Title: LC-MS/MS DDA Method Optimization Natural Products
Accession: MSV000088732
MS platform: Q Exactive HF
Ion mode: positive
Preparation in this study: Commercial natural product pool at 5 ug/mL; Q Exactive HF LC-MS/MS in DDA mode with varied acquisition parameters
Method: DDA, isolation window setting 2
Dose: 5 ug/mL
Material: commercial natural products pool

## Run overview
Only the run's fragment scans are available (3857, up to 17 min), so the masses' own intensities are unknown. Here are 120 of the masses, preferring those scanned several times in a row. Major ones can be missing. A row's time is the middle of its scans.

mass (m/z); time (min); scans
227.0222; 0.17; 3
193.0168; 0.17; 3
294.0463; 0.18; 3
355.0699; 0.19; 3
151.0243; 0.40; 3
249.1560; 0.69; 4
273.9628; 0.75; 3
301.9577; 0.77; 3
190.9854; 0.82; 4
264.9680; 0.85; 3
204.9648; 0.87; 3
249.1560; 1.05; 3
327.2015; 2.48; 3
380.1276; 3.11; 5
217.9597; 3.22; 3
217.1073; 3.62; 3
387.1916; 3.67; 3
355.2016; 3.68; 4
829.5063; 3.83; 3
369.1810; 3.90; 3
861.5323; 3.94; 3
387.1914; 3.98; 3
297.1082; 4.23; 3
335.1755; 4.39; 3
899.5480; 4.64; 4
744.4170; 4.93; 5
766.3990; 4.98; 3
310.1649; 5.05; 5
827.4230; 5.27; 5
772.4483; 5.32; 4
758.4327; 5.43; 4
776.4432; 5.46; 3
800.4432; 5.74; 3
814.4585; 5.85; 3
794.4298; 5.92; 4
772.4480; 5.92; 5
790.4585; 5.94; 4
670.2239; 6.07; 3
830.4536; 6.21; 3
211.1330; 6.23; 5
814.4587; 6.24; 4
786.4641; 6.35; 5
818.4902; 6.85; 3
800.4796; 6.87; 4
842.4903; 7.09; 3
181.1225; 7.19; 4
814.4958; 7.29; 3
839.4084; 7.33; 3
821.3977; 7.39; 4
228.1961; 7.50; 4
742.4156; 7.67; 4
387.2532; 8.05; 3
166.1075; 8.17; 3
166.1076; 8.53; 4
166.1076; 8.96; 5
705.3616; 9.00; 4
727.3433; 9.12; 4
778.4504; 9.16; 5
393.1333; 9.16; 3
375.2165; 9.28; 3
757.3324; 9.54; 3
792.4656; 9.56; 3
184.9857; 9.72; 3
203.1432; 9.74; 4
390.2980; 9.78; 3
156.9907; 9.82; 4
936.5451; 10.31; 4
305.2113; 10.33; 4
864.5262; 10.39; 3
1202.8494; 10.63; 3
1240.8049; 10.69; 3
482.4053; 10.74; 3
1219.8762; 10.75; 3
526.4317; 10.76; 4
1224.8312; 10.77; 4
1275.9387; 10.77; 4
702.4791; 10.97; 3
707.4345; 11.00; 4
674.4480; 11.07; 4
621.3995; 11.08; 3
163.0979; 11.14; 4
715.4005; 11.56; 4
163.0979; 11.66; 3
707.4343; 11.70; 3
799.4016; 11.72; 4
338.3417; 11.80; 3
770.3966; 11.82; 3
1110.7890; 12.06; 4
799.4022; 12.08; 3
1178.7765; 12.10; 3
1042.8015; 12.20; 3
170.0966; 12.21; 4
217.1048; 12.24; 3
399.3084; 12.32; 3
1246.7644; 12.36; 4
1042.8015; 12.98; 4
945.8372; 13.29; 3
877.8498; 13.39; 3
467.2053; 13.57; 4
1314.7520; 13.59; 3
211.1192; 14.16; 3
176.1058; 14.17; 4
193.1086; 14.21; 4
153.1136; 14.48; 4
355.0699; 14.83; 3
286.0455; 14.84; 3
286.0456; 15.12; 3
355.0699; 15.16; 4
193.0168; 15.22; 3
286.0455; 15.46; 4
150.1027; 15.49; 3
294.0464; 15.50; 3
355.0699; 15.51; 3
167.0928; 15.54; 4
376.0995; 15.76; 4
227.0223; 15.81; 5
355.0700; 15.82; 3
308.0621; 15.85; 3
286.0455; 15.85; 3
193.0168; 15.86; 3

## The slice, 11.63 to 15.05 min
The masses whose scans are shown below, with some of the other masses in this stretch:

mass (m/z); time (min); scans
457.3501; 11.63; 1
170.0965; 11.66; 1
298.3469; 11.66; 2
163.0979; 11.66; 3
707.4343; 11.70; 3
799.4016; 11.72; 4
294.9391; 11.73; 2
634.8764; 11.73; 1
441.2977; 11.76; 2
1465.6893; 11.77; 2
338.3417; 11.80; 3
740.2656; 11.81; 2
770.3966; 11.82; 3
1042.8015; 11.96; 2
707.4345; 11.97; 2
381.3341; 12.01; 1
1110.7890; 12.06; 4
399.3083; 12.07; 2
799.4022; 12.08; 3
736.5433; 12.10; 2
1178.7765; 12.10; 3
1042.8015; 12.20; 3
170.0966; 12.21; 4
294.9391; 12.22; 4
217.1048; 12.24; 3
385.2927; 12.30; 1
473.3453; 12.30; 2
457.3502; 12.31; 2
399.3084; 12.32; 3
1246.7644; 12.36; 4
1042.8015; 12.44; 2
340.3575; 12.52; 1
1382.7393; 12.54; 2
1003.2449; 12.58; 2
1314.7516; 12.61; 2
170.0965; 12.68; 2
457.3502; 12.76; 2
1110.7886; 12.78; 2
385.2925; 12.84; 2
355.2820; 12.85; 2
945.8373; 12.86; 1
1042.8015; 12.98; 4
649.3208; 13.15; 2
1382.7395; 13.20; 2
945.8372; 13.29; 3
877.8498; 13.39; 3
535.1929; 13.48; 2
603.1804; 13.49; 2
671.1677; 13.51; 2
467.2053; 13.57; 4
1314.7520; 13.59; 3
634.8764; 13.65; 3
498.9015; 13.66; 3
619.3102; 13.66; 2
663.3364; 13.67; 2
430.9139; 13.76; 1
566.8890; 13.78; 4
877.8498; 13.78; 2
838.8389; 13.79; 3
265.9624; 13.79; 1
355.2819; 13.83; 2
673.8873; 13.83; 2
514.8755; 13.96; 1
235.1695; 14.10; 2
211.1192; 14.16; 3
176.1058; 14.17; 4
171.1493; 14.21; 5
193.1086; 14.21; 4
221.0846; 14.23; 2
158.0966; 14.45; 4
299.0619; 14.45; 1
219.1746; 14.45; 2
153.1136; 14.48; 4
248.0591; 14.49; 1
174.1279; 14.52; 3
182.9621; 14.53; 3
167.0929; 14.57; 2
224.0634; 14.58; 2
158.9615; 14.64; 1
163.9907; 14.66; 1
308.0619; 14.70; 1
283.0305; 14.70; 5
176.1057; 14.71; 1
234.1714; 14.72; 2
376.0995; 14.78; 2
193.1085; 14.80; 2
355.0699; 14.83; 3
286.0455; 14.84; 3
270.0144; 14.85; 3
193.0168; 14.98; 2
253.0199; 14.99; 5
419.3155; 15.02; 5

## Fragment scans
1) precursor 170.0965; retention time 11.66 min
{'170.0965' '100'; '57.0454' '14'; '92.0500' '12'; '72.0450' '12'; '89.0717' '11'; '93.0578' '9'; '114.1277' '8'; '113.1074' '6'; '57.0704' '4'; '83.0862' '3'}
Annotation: Composition C12H12N+; not identified further.

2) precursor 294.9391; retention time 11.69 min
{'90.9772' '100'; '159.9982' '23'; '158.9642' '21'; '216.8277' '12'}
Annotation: Reads as salt cluster ion. (p = 0.80)

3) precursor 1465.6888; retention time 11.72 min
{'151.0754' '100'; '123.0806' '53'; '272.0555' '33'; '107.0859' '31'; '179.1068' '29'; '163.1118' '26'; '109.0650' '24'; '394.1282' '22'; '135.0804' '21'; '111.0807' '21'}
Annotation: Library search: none. Formula: undetermined. Low-mass fragments fit 163.1118 C11H15O+, 135.0804 C9H11O+, 123.0806 C8H11O+, 111.0807 C7H11O+, 109.0650 C7H9O+, 107.0859 C8H11+.

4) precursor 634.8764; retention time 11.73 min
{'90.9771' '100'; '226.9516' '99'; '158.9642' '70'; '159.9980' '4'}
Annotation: Reads as salt cluster ion. (p = 0.80)

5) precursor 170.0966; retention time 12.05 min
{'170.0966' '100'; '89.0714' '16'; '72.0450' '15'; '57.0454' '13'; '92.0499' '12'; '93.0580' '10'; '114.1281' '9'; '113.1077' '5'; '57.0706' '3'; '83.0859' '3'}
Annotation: Composition C12H12N+; not identified further.

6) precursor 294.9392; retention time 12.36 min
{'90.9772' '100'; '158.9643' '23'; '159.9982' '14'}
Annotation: Reads as salt cluster ion. (p = 0.80)

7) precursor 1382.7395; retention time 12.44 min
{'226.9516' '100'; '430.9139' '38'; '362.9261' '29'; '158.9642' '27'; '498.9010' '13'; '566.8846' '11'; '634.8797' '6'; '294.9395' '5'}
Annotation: Reads as salt cluster ion. (p = 0.69)

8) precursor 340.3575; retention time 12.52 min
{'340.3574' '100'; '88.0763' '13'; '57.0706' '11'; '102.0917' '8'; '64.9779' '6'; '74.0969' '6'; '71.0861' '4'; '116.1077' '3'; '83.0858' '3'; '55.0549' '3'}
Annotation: Tentatively Docosanamide, CCCCCCCCCCCCCCCCCCCCCC(N)=O or a related isomer (C22H45NO, [M+H]+). (p = 0.58). Likely class: Fatty Acyls.
Assigned peaks: 55.0549: C4H7+ | 57.0706: C4H9+ | 71.0861: C5H11+ | 74.0969: C4H12N+ | 83.0858: C6H11+ | 88.0763: C4H10NO+ | 102.0917: C5H12NO+ | 116.1077: C6H14NO+ | 340.3574: C22H46NO+ (precursor)

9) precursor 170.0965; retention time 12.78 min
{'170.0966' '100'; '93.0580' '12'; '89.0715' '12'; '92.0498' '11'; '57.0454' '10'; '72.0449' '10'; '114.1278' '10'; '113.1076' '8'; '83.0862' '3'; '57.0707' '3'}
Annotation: Composition C12H12N+; not identified further.

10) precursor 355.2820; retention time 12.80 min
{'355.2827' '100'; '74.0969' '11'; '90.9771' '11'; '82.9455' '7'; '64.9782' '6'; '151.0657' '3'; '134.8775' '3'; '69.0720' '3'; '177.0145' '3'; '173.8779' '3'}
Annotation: Reads as siloxane background ion. This scan alone may not settle the call. (p = 0.93)

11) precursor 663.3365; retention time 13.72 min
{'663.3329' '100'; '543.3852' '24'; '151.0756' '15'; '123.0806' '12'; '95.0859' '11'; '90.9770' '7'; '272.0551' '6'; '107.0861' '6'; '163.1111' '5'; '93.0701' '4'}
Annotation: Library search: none. Formula: undetermined. Low-mass fragments fit 151.0756 C9H11O2+, 123.0806 C8H11O+, 107.0861 C8H11+, 95.0859 C7H11+, 93.0701 C7H9+.

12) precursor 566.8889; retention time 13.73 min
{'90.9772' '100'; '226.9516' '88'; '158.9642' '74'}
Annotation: Reads as salt cluster ion. (p = 0.80)

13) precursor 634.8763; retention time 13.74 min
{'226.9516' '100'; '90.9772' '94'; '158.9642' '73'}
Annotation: Reads as salt cluster ion. (p = 0.80)

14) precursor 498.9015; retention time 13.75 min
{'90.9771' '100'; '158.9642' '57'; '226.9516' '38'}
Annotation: Reads as salt cluster ion. (p = 0.96)

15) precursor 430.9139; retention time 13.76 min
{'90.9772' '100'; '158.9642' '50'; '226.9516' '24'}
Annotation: Reads as salt cluster ion. (p = 0.84)

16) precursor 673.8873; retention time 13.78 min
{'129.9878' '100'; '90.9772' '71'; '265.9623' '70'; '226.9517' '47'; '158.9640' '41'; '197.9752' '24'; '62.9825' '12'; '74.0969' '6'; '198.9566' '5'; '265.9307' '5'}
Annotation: Reads as inorganic or metal-containing ion. (p = 0.80)

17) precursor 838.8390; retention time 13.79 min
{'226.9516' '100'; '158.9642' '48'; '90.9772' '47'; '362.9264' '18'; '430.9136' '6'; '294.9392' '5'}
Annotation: Reads as salt cluster ion. This scan alone may not settle the call. (p = 0.88)

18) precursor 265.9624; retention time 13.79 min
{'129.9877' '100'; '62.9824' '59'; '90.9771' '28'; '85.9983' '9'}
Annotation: Reads as inorganic or metal-containing ion. (p = 0.80)

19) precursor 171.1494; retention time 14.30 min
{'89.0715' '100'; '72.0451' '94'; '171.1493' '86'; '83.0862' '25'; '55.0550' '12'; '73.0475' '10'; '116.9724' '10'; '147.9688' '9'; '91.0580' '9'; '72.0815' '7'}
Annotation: C9H19N2O+; most likely C9H18N2O as [M+H]+. No structure assigned. (p = 0.88).
Possible structures for C9H18N2O [M+H]+ (probability): 0.15 3-Cyclohexyl-1,1-dimethylurea, CN(C)C(=O)NC1CCCCC1 | 0.85 other
Assigned peaks: 55.0550: C4H7+ | 72.0451: C3H6NO+ loss of C6H13N | 72.0815: C4H10N+ loss of C5H9NO | 83.0862: C6H11+ loss of C3H8N2O | 89.0715: C3H9N2O+ loss of C6H10 | 171.1493: C9H19N2O+ (precursor)

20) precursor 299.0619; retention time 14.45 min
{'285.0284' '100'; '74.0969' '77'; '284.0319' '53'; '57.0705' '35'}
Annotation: Reads as metal adduct ion. This scan alone may not settle the call. (p = 0.73)

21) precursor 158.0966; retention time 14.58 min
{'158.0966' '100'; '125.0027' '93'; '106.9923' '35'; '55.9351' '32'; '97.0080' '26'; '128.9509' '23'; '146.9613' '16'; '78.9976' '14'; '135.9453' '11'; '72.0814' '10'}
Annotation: Composition C11H12N+; not identified further. This scan alone may not settle the call. Some main peaks are unassigned, so the spectrum may be mixed.

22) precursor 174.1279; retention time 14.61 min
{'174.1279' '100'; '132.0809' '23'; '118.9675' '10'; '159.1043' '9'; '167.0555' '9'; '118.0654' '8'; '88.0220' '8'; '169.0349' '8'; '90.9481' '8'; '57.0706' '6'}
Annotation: [M+H]+ of C12H15N; best candidate, uncertain: 2,2,4-Trimethyl-1,2-dihydroquinoline, CC1=CC(C)(C)Nc2ccccc21.

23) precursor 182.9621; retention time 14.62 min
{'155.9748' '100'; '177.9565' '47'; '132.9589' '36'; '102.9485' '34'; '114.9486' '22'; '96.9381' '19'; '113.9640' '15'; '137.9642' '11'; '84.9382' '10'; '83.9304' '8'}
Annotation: Reads as inorganic or metal-containing ion. (p = 0.80)

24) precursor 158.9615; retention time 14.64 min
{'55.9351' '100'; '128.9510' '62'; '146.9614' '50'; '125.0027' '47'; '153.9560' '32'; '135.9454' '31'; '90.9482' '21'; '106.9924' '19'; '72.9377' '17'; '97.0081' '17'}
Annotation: Reads as salt cluster ion. (p = 0.80)

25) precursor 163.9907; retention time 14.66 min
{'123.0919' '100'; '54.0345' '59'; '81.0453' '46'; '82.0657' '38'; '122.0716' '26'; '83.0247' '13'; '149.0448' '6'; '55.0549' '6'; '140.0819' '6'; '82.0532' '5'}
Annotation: Reads as inorganic or metal-containing ion. This scan alone may not settle the call. (p = 0.78)

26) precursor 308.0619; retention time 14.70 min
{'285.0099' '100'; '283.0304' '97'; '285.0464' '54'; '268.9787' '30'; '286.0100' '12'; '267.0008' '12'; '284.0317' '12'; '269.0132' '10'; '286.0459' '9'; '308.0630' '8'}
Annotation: Reads as metal adduct ion. (p = 0.62)

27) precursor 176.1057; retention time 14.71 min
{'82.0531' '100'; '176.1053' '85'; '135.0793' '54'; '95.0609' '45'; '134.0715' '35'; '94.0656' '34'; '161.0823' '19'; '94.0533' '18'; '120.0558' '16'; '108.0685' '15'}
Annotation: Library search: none. Formula: undetermined. Low-mass fragments fit 161.0823 C8H9N4+, 134.0715 C7H8N3+, 120.0558 C6H6N3+, 94.0656 C6H8N+.

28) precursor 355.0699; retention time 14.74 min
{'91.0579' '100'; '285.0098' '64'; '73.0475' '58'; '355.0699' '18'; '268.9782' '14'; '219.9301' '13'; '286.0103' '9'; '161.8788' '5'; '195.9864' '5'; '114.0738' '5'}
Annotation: Reads as siloxane background ion. (p = 0.95)

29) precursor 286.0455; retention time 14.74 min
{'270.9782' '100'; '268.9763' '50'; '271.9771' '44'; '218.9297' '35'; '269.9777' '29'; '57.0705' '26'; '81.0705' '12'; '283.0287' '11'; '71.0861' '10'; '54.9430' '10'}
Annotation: Reads as inorganic or metal-containing ion. (p = 0.80)

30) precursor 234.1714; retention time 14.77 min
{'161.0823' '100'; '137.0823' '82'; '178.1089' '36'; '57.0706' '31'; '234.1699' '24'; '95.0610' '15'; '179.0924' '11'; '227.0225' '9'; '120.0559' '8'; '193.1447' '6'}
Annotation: C12H20N5+; most likely C12H19N5 as [M+H]+. No structure assigned. (p = 0.75).
Assigned peaks: 57.0706: C4H9+ | 95.0610: C5H7N2+ | 120.0559: C6H6N3+ | 137.0823: C6H9N4+ loss of C6H11N | 161.0823: C8H9N4+ loss of C4H11N | 178.1089: C8H12N5+ loss of C4H8 | 193.1447: C10H17N4+ loss of C2H3N | 234.1699: C12H20N5+ (precursor)

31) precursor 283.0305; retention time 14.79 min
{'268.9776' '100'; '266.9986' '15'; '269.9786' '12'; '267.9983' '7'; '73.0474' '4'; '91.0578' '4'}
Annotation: Reads as inorganic or metal-containing ion. (p = 0.80)

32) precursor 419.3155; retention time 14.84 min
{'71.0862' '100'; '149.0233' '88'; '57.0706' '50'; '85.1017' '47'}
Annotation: C26H43O4+; most likely C26H42O4 as [M+H]+. No structure assigned. (p = 0.99).
Assigned peaks: 57.0706: C4H9+ | 71.0862: C5H11+ | 85.1017: C6H13+ | 149.0233: C8H5O3+

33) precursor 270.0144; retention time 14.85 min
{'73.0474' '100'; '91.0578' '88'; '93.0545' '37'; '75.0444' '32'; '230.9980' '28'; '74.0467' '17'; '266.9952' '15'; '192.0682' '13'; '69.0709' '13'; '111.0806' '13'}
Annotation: Reads as siloxane background ion. This scan alone may not settle the call. (p = 0.93)

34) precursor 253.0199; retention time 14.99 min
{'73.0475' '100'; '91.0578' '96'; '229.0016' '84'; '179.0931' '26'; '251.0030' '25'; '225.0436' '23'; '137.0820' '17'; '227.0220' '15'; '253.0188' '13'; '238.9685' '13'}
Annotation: Likely iron adduct ion: FeC7H17O4S+. (p = 0.92)

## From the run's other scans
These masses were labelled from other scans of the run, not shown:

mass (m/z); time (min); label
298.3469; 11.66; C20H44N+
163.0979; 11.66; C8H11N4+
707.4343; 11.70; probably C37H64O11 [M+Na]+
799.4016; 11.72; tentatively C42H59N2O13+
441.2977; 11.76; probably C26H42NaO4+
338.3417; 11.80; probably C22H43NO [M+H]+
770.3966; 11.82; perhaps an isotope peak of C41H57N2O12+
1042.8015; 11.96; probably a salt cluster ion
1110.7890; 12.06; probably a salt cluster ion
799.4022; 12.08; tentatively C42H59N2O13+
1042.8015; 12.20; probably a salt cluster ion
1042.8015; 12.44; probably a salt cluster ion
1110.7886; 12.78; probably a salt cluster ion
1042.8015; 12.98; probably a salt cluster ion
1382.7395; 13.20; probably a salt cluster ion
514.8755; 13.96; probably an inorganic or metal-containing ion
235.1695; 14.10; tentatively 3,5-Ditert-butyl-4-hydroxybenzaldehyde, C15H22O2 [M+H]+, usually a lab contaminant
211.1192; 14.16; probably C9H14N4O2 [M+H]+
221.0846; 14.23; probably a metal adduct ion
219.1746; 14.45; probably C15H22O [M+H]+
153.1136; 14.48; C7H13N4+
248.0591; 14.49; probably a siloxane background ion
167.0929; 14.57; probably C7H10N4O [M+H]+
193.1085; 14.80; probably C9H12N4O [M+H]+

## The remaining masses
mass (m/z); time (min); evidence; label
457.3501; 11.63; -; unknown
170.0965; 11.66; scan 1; probably C12H12N+
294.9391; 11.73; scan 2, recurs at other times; probably a salt cluster ion (perhaps background, or a peak's tail)
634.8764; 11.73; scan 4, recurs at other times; probably a salt cluster ion (perhaps background, or a peak's tail)
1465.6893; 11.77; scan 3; unknown
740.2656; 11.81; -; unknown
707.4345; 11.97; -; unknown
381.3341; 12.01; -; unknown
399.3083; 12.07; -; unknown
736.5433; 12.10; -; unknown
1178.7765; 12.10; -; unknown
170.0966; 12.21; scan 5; probably C12H12N+
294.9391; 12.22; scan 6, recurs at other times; probably a salt cluster ion (perhaps background, or a peak's tail)
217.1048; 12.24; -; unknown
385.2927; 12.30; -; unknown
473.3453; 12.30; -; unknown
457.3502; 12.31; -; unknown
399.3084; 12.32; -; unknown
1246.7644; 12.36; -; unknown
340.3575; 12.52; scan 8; tentatively Docosanamide or an isomer, C22H45NO [M+H]+, usually a lab contaminant
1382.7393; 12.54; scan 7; probably a salt cluster ion
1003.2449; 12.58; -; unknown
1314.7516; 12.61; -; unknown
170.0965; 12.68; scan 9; probably C12H12N+
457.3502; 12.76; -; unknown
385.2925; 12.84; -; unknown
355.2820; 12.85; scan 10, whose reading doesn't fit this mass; unknown
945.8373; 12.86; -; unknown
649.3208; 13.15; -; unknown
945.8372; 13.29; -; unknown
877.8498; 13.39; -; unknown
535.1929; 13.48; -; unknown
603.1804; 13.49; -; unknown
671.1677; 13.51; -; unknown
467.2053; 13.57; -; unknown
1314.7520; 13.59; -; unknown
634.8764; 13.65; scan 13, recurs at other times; probably a salt cluster ion (perhaps background, or a peak's tail)
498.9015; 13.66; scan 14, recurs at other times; probably a salt cluster ion (perhaps background, or a peak's tail)
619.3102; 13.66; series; likely an ethoxylated polymer, in a series with steps of C2H4O
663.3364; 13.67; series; likely an ethoxylated polymer, in a series with steps of C2H4O
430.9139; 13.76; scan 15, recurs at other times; probably a salt cluster ion (perhaps background, or a peak's tail)
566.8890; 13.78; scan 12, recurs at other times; probably a salt cluster ion (perhaps background, or a peak's tail)
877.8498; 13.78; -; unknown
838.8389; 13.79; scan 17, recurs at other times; probably a salt cluster ion (perhaps background, or a peak's tail)
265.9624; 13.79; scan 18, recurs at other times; probably an inorganic or metal-containing ion (perhaps background, or a peak's tail)
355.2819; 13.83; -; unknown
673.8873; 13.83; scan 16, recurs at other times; probably an inorganic or metal-containing ion (perhaps background, or a peak's tail)
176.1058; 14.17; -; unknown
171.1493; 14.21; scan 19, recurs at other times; probably C9H18N2O [M+H]+ (perhaps background, or a peak's tail)
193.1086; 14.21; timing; probably [M+H-H2O]+ of the molecule that gives 211.1192 (C9H14N4O2)
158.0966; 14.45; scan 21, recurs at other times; probably C11H12N+ (the spectrum may be mixed) (perhaps background, or a peak's tail)
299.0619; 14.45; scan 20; probably a metal adduct ion
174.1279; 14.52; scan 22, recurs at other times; tentatively 2,2,4-Trimethyl-1,2-dihydroquinoline, C12H15N [M+H]+, usually a lab contaminant (perhaps background, or a peak's tail)
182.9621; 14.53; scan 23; probably an inorganic or metal-containing ion
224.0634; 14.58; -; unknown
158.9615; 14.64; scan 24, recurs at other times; probably a salt cluster ion (perhaps background, or a peak's tail)
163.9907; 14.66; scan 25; probably an inorganic or metal-containing ion
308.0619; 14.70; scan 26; probably a metal adduct ion
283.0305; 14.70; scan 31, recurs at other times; probably an inorganic or metal-containing ion (perhaps background, or a peak's tail)
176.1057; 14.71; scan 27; unknown
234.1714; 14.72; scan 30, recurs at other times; probably C12H19N5 [M+H]+ (perhaps background, or a peak's tail)
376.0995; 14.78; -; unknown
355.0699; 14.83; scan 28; probably a siloxane background ion
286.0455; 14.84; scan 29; probably an inorganic or metal-containing ion
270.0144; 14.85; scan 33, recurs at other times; probably a siloxane background ion (perhaps background, or a peak's tail)
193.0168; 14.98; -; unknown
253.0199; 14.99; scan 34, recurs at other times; probably an iron adduct ion (perhaps background, or a peak's tail)
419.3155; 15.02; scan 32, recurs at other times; probably C26H42O4 [M+H]+ (perhaps background, or a peak's tail)

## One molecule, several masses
- At 14.16 min, 2 masses probably come from one molecule, C9H14N4O2: 211.1192 [M+H]+ and 193.1086 [M+H-H2O]+.